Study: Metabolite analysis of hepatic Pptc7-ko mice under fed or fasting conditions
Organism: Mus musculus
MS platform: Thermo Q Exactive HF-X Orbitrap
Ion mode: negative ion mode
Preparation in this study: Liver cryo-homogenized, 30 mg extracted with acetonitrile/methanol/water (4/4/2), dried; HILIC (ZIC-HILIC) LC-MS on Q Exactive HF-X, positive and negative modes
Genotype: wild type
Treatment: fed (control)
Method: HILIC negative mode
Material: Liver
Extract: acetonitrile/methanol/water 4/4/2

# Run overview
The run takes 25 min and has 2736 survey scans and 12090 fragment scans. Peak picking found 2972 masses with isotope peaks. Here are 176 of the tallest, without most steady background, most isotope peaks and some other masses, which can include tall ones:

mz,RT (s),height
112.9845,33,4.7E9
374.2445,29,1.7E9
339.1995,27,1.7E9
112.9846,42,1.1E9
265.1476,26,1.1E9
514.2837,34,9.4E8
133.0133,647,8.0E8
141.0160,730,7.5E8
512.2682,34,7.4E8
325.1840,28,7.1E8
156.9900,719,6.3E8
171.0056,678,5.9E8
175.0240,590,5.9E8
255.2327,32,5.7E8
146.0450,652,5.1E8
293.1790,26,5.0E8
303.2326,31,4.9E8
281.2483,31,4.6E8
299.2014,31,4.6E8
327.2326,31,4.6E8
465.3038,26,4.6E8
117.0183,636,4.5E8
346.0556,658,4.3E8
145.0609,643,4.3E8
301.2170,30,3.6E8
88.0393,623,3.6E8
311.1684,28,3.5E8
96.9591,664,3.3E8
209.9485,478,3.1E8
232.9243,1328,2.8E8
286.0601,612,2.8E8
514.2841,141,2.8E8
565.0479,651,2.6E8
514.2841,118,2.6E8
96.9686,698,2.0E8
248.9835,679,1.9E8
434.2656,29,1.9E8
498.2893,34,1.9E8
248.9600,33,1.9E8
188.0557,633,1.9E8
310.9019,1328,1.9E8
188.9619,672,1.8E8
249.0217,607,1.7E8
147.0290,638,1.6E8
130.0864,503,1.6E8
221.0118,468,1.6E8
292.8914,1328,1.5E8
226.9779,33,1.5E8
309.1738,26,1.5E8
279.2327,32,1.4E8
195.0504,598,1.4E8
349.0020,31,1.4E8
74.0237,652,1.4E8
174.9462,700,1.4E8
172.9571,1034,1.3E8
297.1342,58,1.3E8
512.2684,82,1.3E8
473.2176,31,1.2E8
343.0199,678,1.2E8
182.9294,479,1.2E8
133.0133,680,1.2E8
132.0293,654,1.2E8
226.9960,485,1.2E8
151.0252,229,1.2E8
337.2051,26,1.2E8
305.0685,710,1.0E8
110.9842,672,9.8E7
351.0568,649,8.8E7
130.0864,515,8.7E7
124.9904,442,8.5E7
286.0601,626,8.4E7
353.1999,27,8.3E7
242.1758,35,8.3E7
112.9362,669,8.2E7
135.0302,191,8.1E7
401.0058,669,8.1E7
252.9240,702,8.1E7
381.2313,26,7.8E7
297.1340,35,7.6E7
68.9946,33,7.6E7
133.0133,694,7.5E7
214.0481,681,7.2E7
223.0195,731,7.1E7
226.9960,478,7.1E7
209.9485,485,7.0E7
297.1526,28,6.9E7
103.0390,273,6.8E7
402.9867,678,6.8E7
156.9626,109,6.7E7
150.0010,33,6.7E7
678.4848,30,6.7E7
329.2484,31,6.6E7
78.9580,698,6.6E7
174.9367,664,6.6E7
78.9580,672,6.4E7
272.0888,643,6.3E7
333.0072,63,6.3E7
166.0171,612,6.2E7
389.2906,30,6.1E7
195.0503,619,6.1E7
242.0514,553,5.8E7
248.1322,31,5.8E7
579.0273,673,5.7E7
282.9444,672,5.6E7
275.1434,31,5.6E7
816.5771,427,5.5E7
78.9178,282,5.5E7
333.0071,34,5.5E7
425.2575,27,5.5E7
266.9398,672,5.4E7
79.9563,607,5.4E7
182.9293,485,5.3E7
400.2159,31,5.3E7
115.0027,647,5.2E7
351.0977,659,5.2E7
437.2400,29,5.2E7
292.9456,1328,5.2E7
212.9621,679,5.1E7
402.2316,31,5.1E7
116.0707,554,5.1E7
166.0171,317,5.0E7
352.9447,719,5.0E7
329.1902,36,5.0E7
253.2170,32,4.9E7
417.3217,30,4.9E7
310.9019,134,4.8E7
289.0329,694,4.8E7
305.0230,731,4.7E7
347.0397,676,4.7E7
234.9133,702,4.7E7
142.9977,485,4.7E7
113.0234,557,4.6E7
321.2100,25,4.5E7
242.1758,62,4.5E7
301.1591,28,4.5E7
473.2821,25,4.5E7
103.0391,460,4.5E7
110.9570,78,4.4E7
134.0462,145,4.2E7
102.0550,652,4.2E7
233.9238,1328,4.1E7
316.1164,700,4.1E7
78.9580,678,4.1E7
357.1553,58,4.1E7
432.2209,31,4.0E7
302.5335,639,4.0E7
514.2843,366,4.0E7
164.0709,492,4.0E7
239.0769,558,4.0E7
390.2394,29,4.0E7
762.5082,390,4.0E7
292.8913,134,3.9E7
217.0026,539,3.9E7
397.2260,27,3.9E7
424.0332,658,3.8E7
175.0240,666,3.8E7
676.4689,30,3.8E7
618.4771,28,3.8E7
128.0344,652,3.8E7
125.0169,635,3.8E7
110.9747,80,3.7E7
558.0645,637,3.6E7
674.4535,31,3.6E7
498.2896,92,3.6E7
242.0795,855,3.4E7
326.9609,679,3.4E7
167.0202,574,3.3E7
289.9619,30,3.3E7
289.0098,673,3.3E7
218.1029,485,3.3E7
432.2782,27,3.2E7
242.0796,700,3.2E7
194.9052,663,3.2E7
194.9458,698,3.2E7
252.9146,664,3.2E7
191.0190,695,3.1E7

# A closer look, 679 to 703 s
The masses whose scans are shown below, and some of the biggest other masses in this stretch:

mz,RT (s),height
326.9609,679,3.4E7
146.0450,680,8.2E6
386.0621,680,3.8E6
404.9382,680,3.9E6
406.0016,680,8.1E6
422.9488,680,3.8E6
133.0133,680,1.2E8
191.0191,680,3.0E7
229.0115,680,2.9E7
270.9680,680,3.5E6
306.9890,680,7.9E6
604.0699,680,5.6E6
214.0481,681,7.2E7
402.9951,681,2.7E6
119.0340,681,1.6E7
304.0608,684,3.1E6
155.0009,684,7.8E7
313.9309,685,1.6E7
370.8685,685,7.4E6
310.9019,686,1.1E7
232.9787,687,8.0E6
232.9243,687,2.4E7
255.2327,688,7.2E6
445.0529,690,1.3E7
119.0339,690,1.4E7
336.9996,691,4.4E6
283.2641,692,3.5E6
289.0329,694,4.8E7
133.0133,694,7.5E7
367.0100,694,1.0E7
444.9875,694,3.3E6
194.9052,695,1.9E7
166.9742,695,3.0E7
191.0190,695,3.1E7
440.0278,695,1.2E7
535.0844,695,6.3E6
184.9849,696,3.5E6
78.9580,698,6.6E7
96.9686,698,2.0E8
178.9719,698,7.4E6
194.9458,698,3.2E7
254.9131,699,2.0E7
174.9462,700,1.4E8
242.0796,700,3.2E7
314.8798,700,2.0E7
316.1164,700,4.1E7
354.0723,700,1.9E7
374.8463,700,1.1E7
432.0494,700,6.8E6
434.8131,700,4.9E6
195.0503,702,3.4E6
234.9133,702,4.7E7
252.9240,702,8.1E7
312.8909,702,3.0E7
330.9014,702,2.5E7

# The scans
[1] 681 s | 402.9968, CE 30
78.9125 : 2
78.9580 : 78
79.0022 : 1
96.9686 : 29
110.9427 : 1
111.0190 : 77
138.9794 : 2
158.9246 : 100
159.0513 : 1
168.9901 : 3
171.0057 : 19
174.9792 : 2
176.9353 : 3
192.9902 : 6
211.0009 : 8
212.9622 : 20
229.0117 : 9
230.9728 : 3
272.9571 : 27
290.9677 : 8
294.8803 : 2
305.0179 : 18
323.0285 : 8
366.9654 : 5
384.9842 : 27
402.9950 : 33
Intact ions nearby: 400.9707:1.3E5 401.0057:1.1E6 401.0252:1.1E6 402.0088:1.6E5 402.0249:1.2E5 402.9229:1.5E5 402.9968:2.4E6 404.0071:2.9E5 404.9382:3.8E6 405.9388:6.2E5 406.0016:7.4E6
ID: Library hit: Uridine 5'-diphosphate; C9H14N2O12P2; [M-H]-; O=c1ccn(C2OC(COP(=O)(O)OP(=O)(O)O)C(O)C2O)c(=O)[nH]1.
Peaks: 402.9950: C9H13N2O12P2- (precursor); 272.9571: C8H5NO6P2-•; 211.0009: C5H8O7P-; 192.9902: C5H6O6P-; 174.9792: C5H4O5P-; 111.0190: C4H3N2O2- (piece *n1ccc(=O)[nH]c1=O); 96.9686: H2O4P- dihydrogen phosphate; 78.9580: O3P- metaphosphate

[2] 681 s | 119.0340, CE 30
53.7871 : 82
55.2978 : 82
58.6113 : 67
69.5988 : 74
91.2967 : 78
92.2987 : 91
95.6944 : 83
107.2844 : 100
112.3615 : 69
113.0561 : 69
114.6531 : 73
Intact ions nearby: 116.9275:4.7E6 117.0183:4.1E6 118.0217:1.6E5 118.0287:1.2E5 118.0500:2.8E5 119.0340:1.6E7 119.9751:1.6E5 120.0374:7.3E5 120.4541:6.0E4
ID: Best ion formula, uncertain: C4H7O4-. Another ion of the same compound would help confirm this. Much of the strong signal is not assigned to this ion.

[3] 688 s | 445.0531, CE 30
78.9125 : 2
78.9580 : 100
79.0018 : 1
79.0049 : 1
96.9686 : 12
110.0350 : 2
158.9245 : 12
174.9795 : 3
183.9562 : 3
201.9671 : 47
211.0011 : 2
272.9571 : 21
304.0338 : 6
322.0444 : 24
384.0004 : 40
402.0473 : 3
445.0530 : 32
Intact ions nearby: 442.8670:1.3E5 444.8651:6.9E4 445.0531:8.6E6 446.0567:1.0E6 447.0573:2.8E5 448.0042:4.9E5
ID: Putatively Cdp-ethanolamine (C11H20N4O11P2, [M-H]-): NCCOP(=O)(O)OP(=O)(O)OCC1OC(n2ccc(N)nc2=O)C(O)C1O.
Peaks: 445.0530: C11H19N4O11P2- (precursor); 304.0338: C7H16NO8P2-; 272.9571: C8H5NO6P2-•; 201.9671: C2H6NO6P2-; 183.9562: C2H4NO5P2-; 96.9686: H2O4P- dihydrogen phosphate; 78.9580: O3P- metaphosphate

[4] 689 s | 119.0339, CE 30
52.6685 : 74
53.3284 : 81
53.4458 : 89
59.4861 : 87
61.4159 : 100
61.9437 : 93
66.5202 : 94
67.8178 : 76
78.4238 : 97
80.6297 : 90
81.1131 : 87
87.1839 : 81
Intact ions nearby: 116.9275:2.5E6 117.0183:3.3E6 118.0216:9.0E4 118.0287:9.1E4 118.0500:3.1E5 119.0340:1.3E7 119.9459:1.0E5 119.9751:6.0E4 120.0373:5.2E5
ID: Best ion formula, uncertain: C4H7O4-. Another ion of the same compound would help confirm this. Much of the strong signal is not assigned to this ion.

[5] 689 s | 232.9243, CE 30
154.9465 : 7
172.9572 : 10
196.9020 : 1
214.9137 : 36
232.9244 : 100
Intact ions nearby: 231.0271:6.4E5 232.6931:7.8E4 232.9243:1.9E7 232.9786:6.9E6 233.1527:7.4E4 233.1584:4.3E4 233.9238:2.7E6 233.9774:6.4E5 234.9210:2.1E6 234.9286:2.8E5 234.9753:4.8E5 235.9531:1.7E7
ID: Reads as inorganic or metal-containing ion. Estimated probability 0.80.

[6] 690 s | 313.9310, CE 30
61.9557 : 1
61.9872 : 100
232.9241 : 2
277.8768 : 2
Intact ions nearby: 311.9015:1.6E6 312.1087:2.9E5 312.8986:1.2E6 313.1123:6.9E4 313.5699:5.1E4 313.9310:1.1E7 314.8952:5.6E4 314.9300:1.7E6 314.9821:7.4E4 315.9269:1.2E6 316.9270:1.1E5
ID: Reads as inorganic or metal-containing ion. Estimated probability 0.80.

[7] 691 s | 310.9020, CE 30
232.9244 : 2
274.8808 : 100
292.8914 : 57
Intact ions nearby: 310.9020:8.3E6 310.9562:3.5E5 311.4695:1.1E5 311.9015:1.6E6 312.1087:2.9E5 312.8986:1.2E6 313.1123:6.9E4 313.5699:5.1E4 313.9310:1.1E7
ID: Reads as inorganic or metal-containing ion. A better scan would help confirm this. Estimated probability 0.78.

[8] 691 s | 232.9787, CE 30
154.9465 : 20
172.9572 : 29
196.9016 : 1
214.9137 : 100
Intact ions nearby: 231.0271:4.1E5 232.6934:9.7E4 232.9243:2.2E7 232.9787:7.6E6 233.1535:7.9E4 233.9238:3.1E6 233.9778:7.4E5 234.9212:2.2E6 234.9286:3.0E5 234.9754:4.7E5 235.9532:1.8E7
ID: Reads as inorganic or metal-containing ion. Estimated probability 0.80. The spectrum may be mixed.

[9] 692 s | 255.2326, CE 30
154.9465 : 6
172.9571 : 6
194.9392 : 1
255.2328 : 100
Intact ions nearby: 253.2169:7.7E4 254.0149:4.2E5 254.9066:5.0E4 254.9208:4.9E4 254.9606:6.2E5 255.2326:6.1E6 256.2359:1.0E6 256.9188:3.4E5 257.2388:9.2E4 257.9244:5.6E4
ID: Best ion formula, uncertain: C16H31O2-.

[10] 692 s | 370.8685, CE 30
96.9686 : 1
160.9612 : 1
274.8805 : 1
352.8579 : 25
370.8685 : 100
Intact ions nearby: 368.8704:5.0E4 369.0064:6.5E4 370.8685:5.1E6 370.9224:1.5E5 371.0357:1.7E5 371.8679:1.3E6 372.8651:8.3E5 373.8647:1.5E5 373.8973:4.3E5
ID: Reads as inorganic or metal-containing ion. A better scan would help confirm this. Estimated probability 0.78.

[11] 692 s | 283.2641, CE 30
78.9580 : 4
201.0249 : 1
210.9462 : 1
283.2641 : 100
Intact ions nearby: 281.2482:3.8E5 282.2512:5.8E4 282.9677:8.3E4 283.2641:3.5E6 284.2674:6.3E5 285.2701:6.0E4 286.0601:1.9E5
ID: Ion formula C18H35O2-; adduct and structure open.

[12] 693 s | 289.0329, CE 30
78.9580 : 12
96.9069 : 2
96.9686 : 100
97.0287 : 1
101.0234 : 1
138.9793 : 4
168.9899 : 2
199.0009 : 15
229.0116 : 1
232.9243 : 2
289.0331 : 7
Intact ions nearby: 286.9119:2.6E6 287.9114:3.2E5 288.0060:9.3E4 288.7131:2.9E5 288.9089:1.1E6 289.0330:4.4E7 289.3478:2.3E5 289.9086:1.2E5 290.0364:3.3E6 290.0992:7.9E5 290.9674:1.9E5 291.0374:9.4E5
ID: [M-H]- of C7H15O10P; best candidate, uncertain: Sedoheptulose 7-phosphate, O=C(CO)C(O)C(O)C(O)C(O)COP(=O)(O)O. Estimated probability 0.55.
Structure candidates for C7H15O10P [M-H]-, most likely first: Sedoheptulose 7-phosphate, O=C(CO)C(O)C(O)C(O)C(O)COP(=O)(O)O (55%); O=P(O)(O)OCC1OC(O)(CO)C(O)C(O)C1O (5%); other (40%)
Peaks: 289.0331: C7H14O10P- (precursor); 199.0009: C4H8O7P- (loss of C3H6O3); 138.9793: C2H4O5P-; 96.9686: H2O4P-; 78.9580: O3P-

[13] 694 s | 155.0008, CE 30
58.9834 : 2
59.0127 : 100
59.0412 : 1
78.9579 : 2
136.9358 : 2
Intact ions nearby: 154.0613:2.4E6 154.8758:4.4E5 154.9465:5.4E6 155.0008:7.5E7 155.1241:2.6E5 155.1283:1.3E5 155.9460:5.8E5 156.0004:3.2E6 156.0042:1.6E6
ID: Candidate ion formulas, none certain: C3H7O5S- 0.74. The first would be C3H8O5S as [M-H]-.

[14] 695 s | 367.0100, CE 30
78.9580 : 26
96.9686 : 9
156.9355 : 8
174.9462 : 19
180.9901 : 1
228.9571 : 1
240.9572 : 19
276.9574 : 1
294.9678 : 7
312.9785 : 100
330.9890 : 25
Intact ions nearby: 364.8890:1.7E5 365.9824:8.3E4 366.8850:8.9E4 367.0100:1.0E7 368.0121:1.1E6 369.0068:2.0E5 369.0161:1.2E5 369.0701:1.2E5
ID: Reads as inorganic or metal-containing ion. Estimated probability 0.80.

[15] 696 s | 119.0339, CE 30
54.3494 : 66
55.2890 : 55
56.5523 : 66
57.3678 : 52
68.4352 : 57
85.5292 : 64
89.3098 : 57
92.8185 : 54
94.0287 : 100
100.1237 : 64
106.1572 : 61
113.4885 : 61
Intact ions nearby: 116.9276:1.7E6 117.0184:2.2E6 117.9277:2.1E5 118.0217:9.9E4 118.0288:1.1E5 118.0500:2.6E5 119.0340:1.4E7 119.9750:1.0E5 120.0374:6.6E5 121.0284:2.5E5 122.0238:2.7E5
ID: Best ion formula, uncertain: C4H7O4-. Another ion of the same compound would help confirm this. Much of the strong signal is not assigned to this ion.

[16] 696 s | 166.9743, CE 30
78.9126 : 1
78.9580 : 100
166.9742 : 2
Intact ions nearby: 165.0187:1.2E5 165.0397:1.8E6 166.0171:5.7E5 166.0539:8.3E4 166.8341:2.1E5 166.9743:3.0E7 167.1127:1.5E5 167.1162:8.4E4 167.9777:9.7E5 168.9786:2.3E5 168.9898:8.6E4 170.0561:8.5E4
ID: Best ion formula, uncertain: C3H4O6P-. Another ion of the same compound would help confirm this. Estimated probability 0.72.
Peaks: 166.9742: C3H4O6P- (precursor); 78.9580: O3P- (loss of C3H4O3)

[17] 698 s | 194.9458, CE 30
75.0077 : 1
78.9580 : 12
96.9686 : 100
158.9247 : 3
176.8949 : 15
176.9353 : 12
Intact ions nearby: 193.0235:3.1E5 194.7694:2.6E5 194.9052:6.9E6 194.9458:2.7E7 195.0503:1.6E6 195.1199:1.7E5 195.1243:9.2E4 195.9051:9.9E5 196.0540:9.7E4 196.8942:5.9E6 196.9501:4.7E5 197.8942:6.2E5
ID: Reads as inorganic or metal-containing ion. Estimated probability 0.80.

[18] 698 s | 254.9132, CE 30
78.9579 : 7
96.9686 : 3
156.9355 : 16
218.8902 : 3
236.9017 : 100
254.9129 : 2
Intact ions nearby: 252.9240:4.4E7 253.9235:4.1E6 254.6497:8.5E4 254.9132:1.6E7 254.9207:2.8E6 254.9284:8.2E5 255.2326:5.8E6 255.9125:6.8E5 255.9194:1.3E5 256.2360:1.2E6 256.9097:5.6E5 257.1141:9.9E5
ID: Reads as inorganic or metal-containing ion. Estimated probability 0.80.

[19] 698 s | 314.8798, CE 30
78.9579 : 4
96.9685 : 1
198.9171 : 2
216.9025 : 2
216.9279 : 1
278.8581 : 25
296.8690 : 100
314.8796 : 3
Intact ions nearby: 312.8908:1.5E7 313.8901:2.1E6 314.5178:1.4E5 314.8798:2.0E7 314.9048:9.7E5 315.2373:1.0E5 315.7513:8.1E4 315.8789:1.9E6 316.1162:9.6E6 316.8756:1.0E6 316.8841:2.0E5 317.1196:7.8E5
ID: Reads as inorganic or metal-containing ion. Estimated probability 0.80.

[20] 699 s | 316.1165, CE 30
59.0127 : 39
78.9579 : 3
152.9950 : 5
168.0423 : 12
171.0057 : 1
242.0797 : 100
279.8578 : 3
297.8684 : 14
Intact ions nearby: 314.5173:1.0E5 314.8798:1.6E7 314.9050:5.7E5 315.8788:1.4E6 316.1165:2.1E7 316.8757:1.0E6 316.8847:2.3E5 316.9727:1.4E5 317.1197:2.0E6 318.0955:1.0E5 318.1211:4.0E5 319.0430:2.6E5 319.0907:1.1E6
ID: Best ion formula, uncertain: C10H23NO8P-. This spectrum alone may not be enough to confirm it.

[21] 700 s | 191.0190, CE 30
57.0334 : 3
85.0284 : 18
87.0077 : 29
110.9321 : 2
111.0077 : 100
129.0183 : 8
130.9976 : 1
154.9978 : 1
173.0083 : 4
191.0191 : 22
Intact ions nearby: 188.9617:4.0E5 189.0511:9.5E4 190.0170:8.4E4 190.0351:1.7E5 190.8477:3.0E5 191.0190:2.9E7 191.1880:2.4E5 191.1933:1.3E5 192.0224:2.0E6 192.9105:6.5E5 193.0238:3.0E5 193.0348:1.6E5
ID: Level 2: Citric acid | C6H8O7 | [M-H]- | O=C(O)CC(O)(CC(=O)O)C(=O)O.
Peaks: 191.0191: C6H7O7- (precursor); 173.0083: C6H5O6- (loss of H2O); 130.9976: C4H3O5- (piece *C(O)(CC(=O)O)C(=O)O); 129.0183: C5H5O4- (loss of CH2O3); 111.0077: C5H3O3- (loss of CH4O4); 87.0077: C3H3O3-; 85.0284: C4H5O2-; 57.0334: C3H5O-

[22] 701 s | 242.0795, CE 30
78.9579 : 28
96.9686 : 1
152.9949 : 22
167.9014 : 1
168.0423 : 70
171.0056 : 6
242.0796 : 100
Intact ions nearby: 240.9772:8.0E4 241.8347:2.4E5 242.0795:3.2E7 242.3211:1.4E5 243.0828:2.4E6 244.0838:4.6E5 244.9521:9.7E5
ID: Ion formula C7H17NO6P-; adduct and structure open. Estimated probability 1.00.
Peaks: 242.0796: C7H17NO6P- (precursor); 171.0056: C3H8O6P- (loss of C4H9N); 168.0423: C4H11NO4P- (loss of C3H6O2); 152.9949: C3H6O5P- (loss of C4H11NO); 78.9579: O3P-

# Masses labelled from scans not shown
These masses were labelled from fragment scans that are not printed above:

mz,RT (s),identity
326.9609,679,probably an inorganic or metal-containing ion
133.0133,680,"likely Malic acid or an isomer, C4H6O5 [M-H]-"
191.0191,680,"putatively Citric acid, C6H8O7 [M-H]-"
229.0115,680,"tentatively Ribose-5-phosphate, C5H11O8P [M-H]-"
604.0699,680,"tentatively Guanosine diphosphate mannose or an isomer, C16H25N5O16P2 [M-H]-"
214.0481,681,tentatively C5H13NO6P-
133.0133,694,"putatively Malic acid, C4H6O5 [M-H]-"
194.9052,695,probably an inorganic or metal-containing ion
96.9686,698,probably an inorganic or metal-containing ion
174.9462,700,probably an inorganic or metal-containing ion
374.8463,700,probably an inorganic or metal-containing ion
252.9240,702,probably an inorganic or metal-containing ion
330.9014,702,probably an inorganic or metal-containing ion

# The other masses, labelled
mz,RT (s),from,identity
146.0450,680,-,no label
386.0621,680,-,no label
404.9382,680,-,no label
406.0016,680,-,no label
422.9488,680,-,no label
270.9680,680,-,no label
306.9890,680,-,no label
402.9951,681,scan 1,"putatively Uridine 5'-diphosphate, C9H14N2O12P2 [M-H]-"
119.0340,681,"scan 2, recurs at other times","tentatively C4H7O4- (the spectrum may be mixed) (perhaps background, or a peak's tail)"
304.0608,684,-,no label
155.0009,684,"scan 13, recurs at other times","no label (perhaps background, or a peak's tail)"
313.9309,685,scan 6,probably an inorganic or metal-containing ion
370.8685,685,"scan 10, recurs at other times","probably an inorganic or metal-containing ion (perhaps background, or a peak's tail)"
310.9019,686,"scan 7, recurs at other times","probably an inorganic or metal-containing ion (perhaps background, or a peak's tail)"
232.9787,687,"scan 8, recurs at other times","probably an inorganic or metal-containing ion (perhaps background, or a peak's tail)"
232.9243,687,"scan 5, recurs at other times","probably an inorganic or metal-containing ion (perhaps background, or a peak's tail)"
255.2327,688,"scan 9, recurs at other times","tentatively C16H31O2- (perhaps background, or a peak's tail)"
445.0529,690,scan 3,"putatively Cdp-ethanolamine, C11H20N4O11P2 [M-H]-"
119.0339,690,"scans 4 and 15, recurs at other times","tentatively C4H7O4- (the spectrum may be mixed) (perhaps background, or a peak's tail)"
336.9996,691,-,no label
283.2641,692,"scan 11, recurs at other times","probably C18H35O2- (perhaps background, or a peak's tail)"
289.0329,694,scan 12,"tentatively Sedoheptulose 7-phosphate, C7H15O10P [M-H]-"
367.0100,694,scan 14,probably an inorganic or metal-containing ion
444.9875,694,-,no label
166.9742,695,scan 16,tentatively C3H4O6P-
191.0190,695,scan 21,"putatively Citric acid, C6H8O7 [M-H]-"
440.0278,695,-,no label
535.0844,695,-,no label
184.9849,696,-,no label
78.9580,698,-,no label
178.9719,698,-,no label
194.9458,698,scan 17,probably an inorganic or metal-containing ion
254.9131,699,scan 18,probably an inorganic or metal-containing ion
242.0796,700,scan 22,C7H17NO6P-
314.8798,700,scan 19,probably an inorganic or metal-containing ion
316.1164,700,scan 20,tentatively C10H23NO8P-
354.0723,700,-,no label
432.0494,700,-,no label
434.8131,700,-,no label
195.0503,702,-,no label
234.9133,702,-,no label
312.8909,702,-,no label